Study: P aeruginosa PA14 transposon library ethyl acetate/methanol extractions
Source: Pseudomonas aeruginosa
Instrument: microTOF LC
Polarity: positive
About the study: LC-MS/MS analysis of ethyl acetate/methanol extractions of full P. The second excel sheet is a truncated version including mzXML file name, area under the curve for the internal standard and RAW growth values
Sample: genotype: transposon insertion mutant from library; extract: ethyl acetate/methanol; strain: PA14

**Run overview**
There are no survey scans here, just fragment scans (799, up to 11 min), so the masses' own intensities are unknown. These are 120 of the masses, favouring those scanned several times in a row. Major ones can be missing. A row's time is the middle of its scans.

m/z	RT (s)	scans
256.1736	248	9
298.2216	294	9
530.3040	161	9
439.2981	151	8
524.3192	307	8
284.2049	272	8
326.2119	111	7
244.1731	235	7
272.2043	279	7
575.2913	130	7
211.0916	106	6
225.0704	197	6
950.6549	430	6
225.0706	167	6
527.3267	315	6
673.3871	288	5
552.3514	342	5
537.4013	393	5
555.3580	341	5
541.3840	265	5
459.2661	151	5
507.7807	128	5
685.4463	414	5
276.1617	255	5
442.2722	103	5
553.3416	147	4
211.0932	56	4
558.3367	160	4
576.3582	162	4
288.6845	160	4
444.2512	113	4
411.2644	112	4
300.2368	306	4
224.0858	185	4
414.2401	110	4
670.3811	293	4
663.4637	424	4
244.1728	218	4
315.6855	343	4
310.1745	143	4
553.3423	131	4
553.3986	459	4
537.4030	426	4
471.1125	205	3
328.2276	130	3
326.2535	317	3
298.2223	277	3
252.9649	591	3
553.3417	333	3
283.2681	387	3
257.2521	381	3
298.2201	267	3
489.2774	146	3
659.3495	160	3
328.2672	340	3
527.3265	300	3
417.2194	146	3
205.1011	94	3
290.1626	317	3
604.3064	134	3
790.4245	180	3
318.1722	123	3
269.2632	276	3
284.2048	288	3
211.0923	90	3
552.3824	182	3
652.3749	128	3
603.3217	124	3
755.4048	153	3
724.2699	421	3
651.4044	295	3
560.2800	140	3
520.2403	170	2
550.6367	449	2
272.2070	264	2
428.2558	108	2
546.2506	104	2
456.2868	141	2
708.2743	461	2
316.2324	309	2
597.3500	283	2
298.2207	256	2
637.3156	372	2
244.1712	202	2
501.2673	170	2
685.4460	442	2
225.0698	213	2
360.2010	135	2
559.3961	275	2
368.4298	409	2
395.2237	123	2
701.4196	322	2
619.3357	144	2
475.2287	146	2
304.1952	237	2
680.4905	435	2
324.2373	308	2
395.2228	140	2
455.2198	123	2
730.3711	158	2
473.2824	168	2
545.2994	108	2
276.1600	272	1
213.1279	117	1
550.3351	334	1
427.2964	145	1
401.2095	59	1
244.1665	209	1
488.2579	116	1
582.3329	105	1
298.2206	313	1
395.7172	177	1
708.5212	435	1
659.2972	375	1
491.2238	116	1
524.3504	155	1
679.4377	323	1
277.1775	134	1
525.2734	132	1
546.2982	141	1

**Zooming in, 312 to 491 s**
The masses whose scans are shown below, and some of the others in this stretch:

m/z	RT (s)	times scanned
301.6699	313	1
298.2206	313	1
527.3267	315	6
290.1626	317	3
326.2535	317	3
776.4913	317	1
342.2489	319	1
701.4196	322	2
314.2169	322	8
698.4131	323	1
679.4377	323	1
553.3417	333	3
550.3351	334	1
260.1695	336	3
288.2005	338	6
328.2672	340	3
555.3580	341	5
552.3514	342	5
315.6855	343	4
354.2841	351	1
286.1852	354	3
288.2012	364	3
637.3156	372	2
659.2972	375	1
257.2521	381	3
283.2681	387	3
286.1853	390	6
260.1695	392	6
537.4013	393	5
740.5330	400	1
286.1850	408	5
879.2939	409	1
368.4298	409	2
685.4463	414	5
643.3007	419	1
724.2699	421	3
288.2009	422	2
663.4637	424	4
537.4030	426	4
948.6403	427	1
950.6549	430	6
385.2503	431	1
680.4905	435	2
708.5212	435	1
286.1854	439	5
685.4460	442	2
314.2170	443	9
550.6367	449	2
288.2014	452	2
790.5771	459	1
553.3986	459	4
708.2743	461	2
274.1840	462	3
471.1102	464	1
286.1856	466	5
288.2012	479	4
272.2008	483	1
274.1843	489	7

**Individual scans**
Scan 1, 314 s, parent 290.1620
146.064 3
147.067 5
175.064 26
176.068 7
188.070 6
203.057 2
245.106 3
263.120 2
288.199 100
Ion formula probably C14H20N5O2+. Much of the strong signal is not assigned to this ion.

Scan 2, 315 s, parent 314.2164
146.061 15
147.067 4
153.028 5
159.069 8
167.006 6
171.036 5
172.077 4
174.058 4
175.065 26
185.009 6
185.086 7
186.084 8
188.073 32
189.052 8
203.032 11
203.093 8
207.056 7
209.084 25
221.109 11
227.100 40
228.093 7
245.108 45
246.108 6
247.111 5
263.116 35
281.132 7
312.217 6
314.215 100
Reads as metal adduct ion. This scan alone may not settle the call.

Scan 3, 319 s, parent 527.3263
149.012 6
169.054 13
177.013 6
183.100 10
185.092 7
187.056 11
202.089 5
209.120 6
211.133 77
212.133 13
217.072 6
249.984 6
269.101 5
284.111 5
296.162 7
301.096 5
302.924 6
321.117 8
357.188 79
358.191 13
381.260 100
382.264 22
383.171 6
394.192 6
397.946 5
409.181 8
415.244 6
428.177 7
Tentatively Rha-C10-C10, CCCCCCCC(CC(=O)O)OC(=O)CC(CCCCCCC)OC1OC(C)C(O)C(O)C1O or a related isomer (C26H48O9, [M+Na]+). Likely class: Fatty Acyls. This scan alone may not settle the call.
Peak assignments: 217.072 C9H13O6+ | 381.260 C20H38NaO5+ (loss of C6H10O4) | 383.171 C17H28NaO8+ (loss of C9H20O)

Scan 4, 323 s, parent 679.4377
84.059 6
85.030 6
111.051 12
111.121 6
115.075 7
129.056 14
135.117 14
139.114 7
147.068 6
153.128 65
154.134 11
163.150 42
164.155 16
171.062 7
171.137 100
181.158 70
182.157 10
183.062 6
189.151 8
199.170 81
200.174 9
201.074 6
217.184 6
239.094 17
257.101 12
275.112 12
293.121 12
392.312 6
Tentatively CCCCCCCCCC(CC(=O)O)OC(=O)CC(CCCCCCC)OC1OC(C)C(O)C(O)C1OC1OC(C)C(O)C(O)C1O or a related isomer (C34H62O13, [M+H]+). Likely class: Fatty Acyls.
Peak assignments: 85.030 C4H5O2+ | 115.075 C6H11O2+ | 129.056 C6H9O3+ | 135.117 C10H15+ | 153.128 C10H17O+ | 163.150 C12H19+ | 171.137 C10H19O2+ | 181.158 C12H21O+ | 199.170 C12H23O2+ | 201.074 C9H13O5+ | 257.101 C12H17O6+ | 275.112 C12H19O7+ | 293.121 C12H21O8+
Ranked candidates for C34H62O13 [M+H]+: CCCCCCCCCC(CC(=O)O)OC(=O)CC(CCCCCCC)OC1OC(C)C(O)C(O)C1OC1OC(C)C(O)C(O)C1O: 0.16 | CCCCCCCCCC(CC(=O)OC(CCCCCCC)CC(=O)O)OC1OC(C)C(O)C(O)C1OC1OC(C)C(O)C(O)C1O: 0.14 | CCCCCCCCCC(CC(=O)O)OC(=O)CC(CCCCCCC)OC1OC(C)C(O)C(OC2OC(C)C(O)C(O)C2O)C1O: 0.04 | not listed: 0.66

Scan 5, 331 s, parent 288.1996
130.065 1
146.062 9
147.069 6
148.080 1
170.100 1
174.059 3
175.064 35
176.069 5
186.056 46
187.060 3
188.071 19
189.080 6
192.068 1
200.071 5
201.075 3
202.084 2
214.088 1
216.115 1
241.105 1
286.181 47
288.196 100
Likely calcium adduct ion: CaC17H30N+.

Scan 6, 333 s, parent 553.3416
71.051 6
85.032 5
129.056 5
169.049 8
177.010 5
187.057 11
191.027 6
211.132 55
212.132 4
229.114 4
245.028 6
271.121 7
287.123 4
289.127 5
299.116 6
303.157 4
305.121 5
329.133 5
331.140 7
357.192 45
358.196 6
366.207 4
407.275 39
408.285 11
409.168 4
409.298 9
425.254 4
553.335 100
C28H50NaO9+; most likely C28H50O9 as [M+Na]+. No structure assigned. Likely class: Fatty Acyls. This scan alone may not settle the call.
Peak assignments: 129.056 C6H9O3+ | 187.057 C6H12NaO5+ | 407.275 C22H40NaO5+ (loss of C6H10O4) | 409.298 C24H41O5+ (loss of C4H9NaO4) | 553.335 C28H50NaO9+ precursor
Ranked candidates for C28H50O9 [M+Na]+: CCCCCCC=CCC(CC(=O)OC(CCCCCCC)CC(=O)O)OC1OC(C)C(O)C(O)C1O: 0.09 | CCCCCCCC=CC(CC(=O)O)OC(=O)CC(CCCCCCC)OC1OC(C)C(O)C(O)C1O (in silico): 0.09 | not listed: 0.82

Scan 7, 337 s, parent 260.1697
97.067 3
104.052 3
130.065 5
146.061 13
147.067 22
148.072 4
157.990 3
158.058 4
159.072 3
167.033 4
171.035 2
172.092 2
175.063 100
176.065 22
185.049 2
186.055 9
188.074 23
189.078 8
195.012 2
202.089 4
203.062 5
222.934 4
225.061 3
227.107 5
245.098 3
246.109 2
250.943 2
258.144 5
Likely calcium adduct ion: CaC15H26N+. This scan alone may not settle the call.

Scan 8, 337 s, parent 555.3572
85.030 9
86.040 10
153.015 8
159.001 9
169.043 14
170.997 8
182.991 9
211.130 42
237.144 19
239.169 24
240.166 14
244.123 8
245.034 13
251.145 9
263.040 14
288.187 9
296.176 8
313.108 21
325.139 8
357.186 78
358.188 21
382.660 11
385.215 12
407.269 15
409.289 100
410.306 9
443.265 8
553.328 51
Tentatively CCCCCCCCCC(CC(=O)O)OC(=O)CC(CCCCCCC)OC1OC(C)C(O)C(O)C1O or a related isomer (C28H52O9, [M+Na]+). This scan alone may not settle the call.
Peak assignments: 85.030 C4H5O2+ | 153.015 C5H6NaO4+ | 211.130 C10H20NaO3+ | 237.144 C12H22NaO3+ | 251.145 C18H19O+ | 357.186 C16H30NaO7+ (loss of C12H22O2) | 409.289 C22H42NaO5+ (loss of C6H10O4)
Ranked candidates for C28H52O9 [M+Na]+: CCCCCCCCCC(CC(=O)O)OC(=O)CC(CCCCCCC)OC1OC(C)C(O)C(O)C1O: 0.34 | CCCCCCCCCC(CC(=O)OC(CCCCCCC)CC(=O)O)OC1OC(C)C(O)C(O)C1O: 0.11 | not listed: 0.55

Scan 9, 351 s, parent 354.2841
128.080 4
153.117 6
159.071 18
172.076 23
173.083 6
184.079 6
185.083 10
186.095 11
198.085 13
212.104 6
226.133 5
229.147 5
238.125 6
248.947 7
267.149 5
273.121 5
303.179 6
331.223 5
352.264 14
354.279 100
Ion formula probably C24H36NO+. This scan alone may not settle the call.

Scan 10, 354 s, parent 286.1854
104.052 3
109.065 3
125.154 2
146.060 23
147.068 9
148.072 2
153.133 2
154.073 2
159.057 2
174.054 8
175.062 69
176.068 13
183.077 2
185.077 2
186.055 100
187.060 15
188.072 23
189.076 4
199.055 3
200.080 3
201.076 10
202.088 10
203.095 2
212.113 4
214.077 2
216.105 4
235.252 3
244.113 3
Likely calcium adduct ion: CaC17H28N+.

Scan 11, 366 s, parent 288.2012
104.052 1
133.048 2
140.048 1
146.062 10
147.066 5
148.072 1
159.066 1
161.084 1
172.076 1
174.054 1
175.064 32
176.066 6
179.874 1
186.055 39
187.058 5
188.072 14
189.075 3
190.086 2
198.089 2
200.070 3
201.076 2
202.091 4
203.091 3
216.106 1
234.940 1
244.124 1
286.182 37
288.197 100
Likely calcium adduct ion: CaC17H30N+.

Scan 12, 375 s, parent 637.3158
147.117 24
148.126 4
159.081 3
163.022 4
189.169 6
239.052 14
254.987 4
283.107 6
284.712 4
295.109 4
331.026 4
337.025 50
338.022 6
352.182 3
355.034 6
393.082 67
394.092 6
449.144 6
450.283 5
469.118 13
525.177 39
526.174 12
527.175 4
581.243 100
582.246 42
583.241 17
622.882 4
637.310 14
Ion formula probably C33H51O8P2+.
Peak assignments: 147.117 C11H15+ | 283.107 C14H20O4P+ | 393.082 C15H23O8P2+ | 449.144 C19H31O8P2+ (loss of C14H20) | 469.118 C21H27O8P2+ (loss of C12H24) | 525.177 C25H35O8P2+ (loss of C8H16) | 581.243 C29H43O8P2+ (loss of C4H8) | 637.310 C33H51O8P2+ precursor
Ranked candidates for C33H50O8P2 [M+H]+: CC(C)(C)c1ccc(OP2(=O)OCC3(CO2)COP(=O)(Oc2ccc(C(C)(C)C)cc2C(C)(C)C)OC3)c(C(C)(C)C)c1: 0.47 | not listed: 0.53

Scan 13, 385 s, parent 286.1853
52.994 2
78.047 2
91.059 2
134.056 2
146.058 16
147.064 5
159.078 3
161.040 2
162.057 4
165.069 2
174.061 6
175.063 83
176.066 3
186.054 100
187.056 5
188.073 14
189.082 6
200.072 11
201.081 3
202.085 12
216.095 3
Likely calcium adduct ion: CaC15H29NNa+.

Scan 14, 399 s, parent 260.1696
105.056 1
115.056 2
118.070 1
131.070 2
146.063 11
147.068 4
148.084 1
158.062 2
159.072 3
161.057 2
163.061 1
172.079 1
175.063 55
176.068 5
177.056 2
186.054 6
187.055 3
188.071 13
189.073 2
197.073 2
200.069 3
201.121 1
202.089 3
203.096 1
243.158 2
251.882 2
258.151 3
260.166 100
Likely calcium adduct ion: CaC15H26N+. This scan alone may not settle the call.

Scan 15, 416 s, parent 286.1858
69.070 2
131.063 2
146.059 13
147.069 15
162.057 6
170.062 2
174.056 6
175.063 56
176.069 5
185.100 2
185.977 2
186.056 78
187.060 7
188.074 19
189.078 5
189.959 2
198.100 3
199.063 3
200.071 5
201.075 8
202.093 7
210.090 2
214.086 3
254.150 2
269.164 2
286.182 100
Likely calcium adduct ion: CaC15H29NNa+.

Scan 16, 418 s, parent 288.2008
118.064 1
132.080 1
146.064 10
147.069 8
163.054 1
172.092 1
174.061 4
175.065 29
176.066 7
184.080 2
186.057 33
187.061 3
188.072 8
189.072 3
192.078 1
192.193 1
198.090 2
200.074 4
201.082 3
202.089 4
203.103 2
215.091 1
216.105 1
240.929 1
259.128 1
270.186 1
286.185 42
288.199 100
Likely calcium adduct ion: CaC17H30N+.

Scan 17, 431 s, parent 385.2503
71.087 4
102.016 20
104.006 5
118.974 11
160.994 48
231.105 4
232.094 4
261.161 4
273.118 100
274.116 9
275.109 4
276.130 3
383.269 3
Ion formula probably C19H37N4S2+.
Peak assignments: 118.974 C2H3N2S2+ | 273.118 C11H21N4S2+ (loss of C8H16)
Ranked candidates for C19H36N4S2 [M+H]+: 6-(dioctylamino)-1H-1,3,5-triazine-2,4-dithione, CCCCCCCCN(CCCCCCCC)c1nc(=S)[nH]c(=S)[nH]1: 0.10 | 6-[bis(2-ethylhexyl)amino]-1H-1,3,5-triazine-2,4-dithione, CCCCC(CC)CN(CC(CC)CCCC)c1nc(=S)[nH]c(=S)[nH]1: 0.06 | not listed: 0.84

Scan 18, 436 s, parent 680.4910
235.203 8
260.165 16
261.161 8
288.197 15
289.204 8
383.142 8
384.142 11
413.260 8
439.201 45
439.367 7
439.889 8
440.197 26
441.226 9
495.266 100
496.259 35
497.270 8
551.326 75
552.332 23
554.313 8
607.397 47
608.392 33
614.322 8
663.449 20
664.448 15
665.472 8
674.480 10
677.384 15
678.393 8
Ion formula probably C42H67NO4P+.
Peak assignments: 235.203 C16H27O+ | 383.142 C22H24O4P+ | 439.201 C26H32O4P+ | 440.197 C25H31NO4P+ | 495.266 C30H40O4P+ (loss of C12H27N) | 496.259 C29H39NO4P+ (loss of C13H28) | 551.326 C34H48O4P+ (loss of C8H19N) | 607.397 C38H56O4P+ (loss of C4H11N) | 608.392 C37H55NO4P+ (loss of C5H12) | 663.449 C42H64O4P+ (loss of NH3) | 664.448 C41H63NO4P+ (loss of CH4)

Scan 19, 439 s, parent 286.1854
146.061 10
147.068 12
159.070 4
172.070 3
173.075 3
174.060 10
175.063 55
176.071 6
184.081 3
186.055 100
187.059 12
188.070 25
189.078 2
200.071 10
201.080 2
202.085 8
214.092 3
Likely calcium adduct ion: CaC15H29NNa+.

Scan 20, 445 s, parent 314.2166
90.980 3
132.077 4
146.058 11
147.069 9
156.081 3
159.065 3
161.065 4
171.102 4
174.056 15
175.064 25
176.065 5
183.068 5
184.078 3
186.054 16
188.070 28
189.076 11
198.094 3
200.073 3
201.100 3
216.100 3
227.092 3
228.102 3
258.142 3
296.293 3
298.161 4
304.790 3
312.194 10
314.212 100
Reads as metal adduct ion.

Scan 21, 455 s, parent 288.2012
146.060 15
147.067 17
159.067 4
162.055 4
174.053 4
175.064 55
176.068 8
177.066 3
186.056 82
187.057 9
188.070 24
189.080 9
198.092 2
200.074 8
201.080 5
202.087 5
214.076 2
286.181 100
Likely calcium adduct ion: CaC17H30N+.

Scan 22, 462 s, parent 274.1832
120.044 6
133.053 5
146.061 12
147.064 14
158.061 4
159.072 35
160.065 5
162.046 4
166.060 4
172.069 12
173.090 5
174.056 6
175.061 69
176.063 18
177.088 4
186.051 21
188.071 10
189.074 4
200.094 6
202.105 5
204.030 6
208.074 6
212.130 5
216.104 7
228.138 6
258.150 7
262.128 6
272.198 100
Likely calcium adduct ion: CaC14H29NNa+.

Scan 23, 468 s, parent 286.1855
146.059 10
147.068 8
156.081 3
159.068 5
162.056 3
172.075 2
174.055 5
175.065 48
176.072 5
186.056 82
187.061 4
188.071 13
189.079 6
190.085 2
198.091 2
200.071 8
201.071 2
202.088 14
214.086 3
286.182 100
Likely calcium adduct ion: CaC15H29NNa+.

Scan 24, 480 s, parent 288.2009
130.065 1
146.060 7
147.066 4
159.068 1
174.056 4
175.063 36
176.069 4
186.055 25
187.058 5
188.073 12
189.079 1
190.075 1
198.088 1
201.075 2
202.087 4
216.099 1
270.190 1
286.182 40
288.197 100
Likely calcium adduct ion: CaC17H30N+.

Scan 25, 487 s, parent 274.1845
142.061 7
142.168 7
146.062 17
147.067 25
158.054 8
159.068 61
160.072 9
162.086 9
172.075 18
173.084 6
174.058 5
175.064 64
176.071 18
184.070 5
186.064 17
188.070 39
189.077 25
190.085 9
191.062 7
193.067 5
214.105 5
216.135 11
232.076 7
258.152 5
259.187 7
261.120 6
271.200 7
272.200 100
C17H24NO2+; most likely C17H23NO2 as [M+H]+. No structure assigned. Likely class: Quinolines and derivatives.
Peak assignments: 172.075 C11H10NO+ (loss of C6H14O) | 176.071 C10H10NO2+ (loss of C7H14) | 188.070 C11H10NO2+ (loss of C6H14) | 190.085 C11H12NO2+ (loss of C6H12)
Ranked candidates for C17H23NO2 [M+H]+: 1-hydroxy-2-octylquinolin-4-one, CCCCCCCCc1cc(=O)c2ccccc2n1O: 0.11 | 3-hydroxy-2-octyl-1H-quinolin-4-one, CCCCCCCCc1nc2ccccc2c(O)c1O (in silico): 0.11 | 2-heptyl-1-methoxy-4(1H)-quinolinone, CCCCCCCc1cc(=O)c2ccccc2n1OC: 0.07 | CCCCCCCc1[nH]c2ccccc2c(=O)c1OC (in silico): 0.03 | not listed: 0.68

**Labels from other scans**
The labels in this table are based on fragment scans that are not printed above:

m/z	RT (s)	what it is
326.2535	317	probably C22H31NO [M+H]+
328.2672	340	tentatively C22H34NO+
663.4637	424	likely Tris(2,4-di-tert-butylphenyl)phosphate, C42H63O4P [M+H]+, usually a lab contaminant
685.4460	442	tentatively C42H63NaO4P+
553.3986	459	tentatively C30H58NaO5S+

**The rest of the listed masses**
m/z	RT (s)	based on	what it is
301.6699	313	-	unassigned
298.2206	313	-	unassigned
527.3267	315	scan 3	tentatively Rha-C10-C10 or an isomer, C26H48O9 [M+Na]+
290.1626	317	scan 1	tentatively C14H20N5O2+ (the spectrum may be mixed)
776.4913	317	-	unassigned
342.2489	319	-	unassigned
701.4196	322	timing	probably [M+Na]+ of the molecule that gives 679.4377 (C34H62O13)
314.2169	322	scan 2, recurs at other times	probably a metal adduct ion (perhaps background, or a peak's tail)
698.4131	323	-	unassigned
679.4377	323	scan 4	tentatively CCCCCCCCCC(CC(=O)O)OC(=O)CC(CCCCCCC)OC1OC(C)C(O)C(O)C1OC1OC(C)C(O)C(O)C1O or an isomer, C34H62O13 [M+H]+
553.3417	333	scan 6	probably C28H50O9 [M+Na]+
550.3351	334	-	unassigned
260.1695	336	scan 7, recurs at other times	probably a calcium adduct ion (perhaps background, or a peak's tail)
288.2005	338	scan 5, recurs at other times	probably a calcium adduct ion (perhaps background, or a peak's tail)
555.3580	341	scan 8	tentatively CCCCCCCCCC(CC(=O)O)OC(=O)CC(CCCCCCC)OC1OC(C)C(O)C(O)C1O or an isomer, C28H52O9 [M+Na]+
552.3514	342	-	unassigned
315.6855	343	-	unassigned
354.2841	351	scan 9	tentatively C24H36NO+
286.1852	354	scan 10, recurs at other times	probably a calcium adduct ion (perhaps background, or a peak's tail)
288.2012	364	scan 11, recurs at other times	probably a calcium adduct ion (perhaps background, or a peak's tail)
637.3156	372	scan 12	tentatively C33H51O8P2+
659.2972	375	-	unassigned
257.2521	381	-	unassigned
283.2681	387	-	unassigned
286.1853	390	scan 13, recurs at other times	probably a calcium adduct ion (perhaps background, or a peak's tail)
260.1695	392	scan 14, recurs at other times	probably a calcium adduct ion (perhaps background, or a peak's tail)
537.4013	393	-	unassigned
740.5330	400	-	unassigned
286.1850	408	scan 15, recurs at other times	probably a calcium adduct ion (perhaps background, or a peak's tail)
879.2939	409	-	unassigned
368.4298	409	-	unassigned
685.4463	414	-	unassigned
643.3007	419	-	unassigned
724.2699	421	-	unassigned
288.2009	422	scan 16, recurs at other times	probably a calcium adduct ion (perhaps background, or a peak's tail)
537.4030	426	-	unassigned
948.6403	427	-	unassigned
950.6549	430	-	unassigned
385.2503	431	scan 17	tentatively C19H37N4S2+
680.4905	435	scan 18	tentatively C42H67NO4P+
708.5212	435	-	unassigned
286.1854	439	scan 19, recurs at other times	probably a calcium adduct ion (perhaps background, or a peak's tail)
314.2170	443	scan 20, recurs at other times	probably a metal adduct ion (perhaps background, or a peak's tail)
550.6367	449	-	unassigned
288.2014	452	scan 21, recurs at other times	probably a calcium adduct ion (perhaps background, or a peak's tail)
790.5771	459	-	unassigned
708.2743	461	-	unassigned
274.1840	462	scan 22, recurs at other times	probably a calcium adduct ion (perhaps background, or a peak's tail)
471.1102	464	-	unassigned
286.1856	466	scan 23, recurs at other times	probably a calcium adduct ion (perhaps background, or a peak's tail)
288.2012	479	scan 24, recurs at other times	probably a calcium adduct ion (perhaps background, or a peak's tail)
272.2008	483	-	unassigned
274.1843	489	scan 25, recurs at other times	probably C17H23NO2 [M+H]+ (perhaps background, or a peak's tail)

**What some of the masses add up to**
- At 323 s, 2 masses probably come from one molecule, tentatively CCCCCCCCCC(CC(=O)O)OC(=O)CC(CCCCCCC)OC1OC(C)C(O)C(O)C1OC1OC(C)C(O)C(O)C1O or an isomer (C34H62O13): 679.4377 [M+H]+ and 701.4196 [M+Na]+.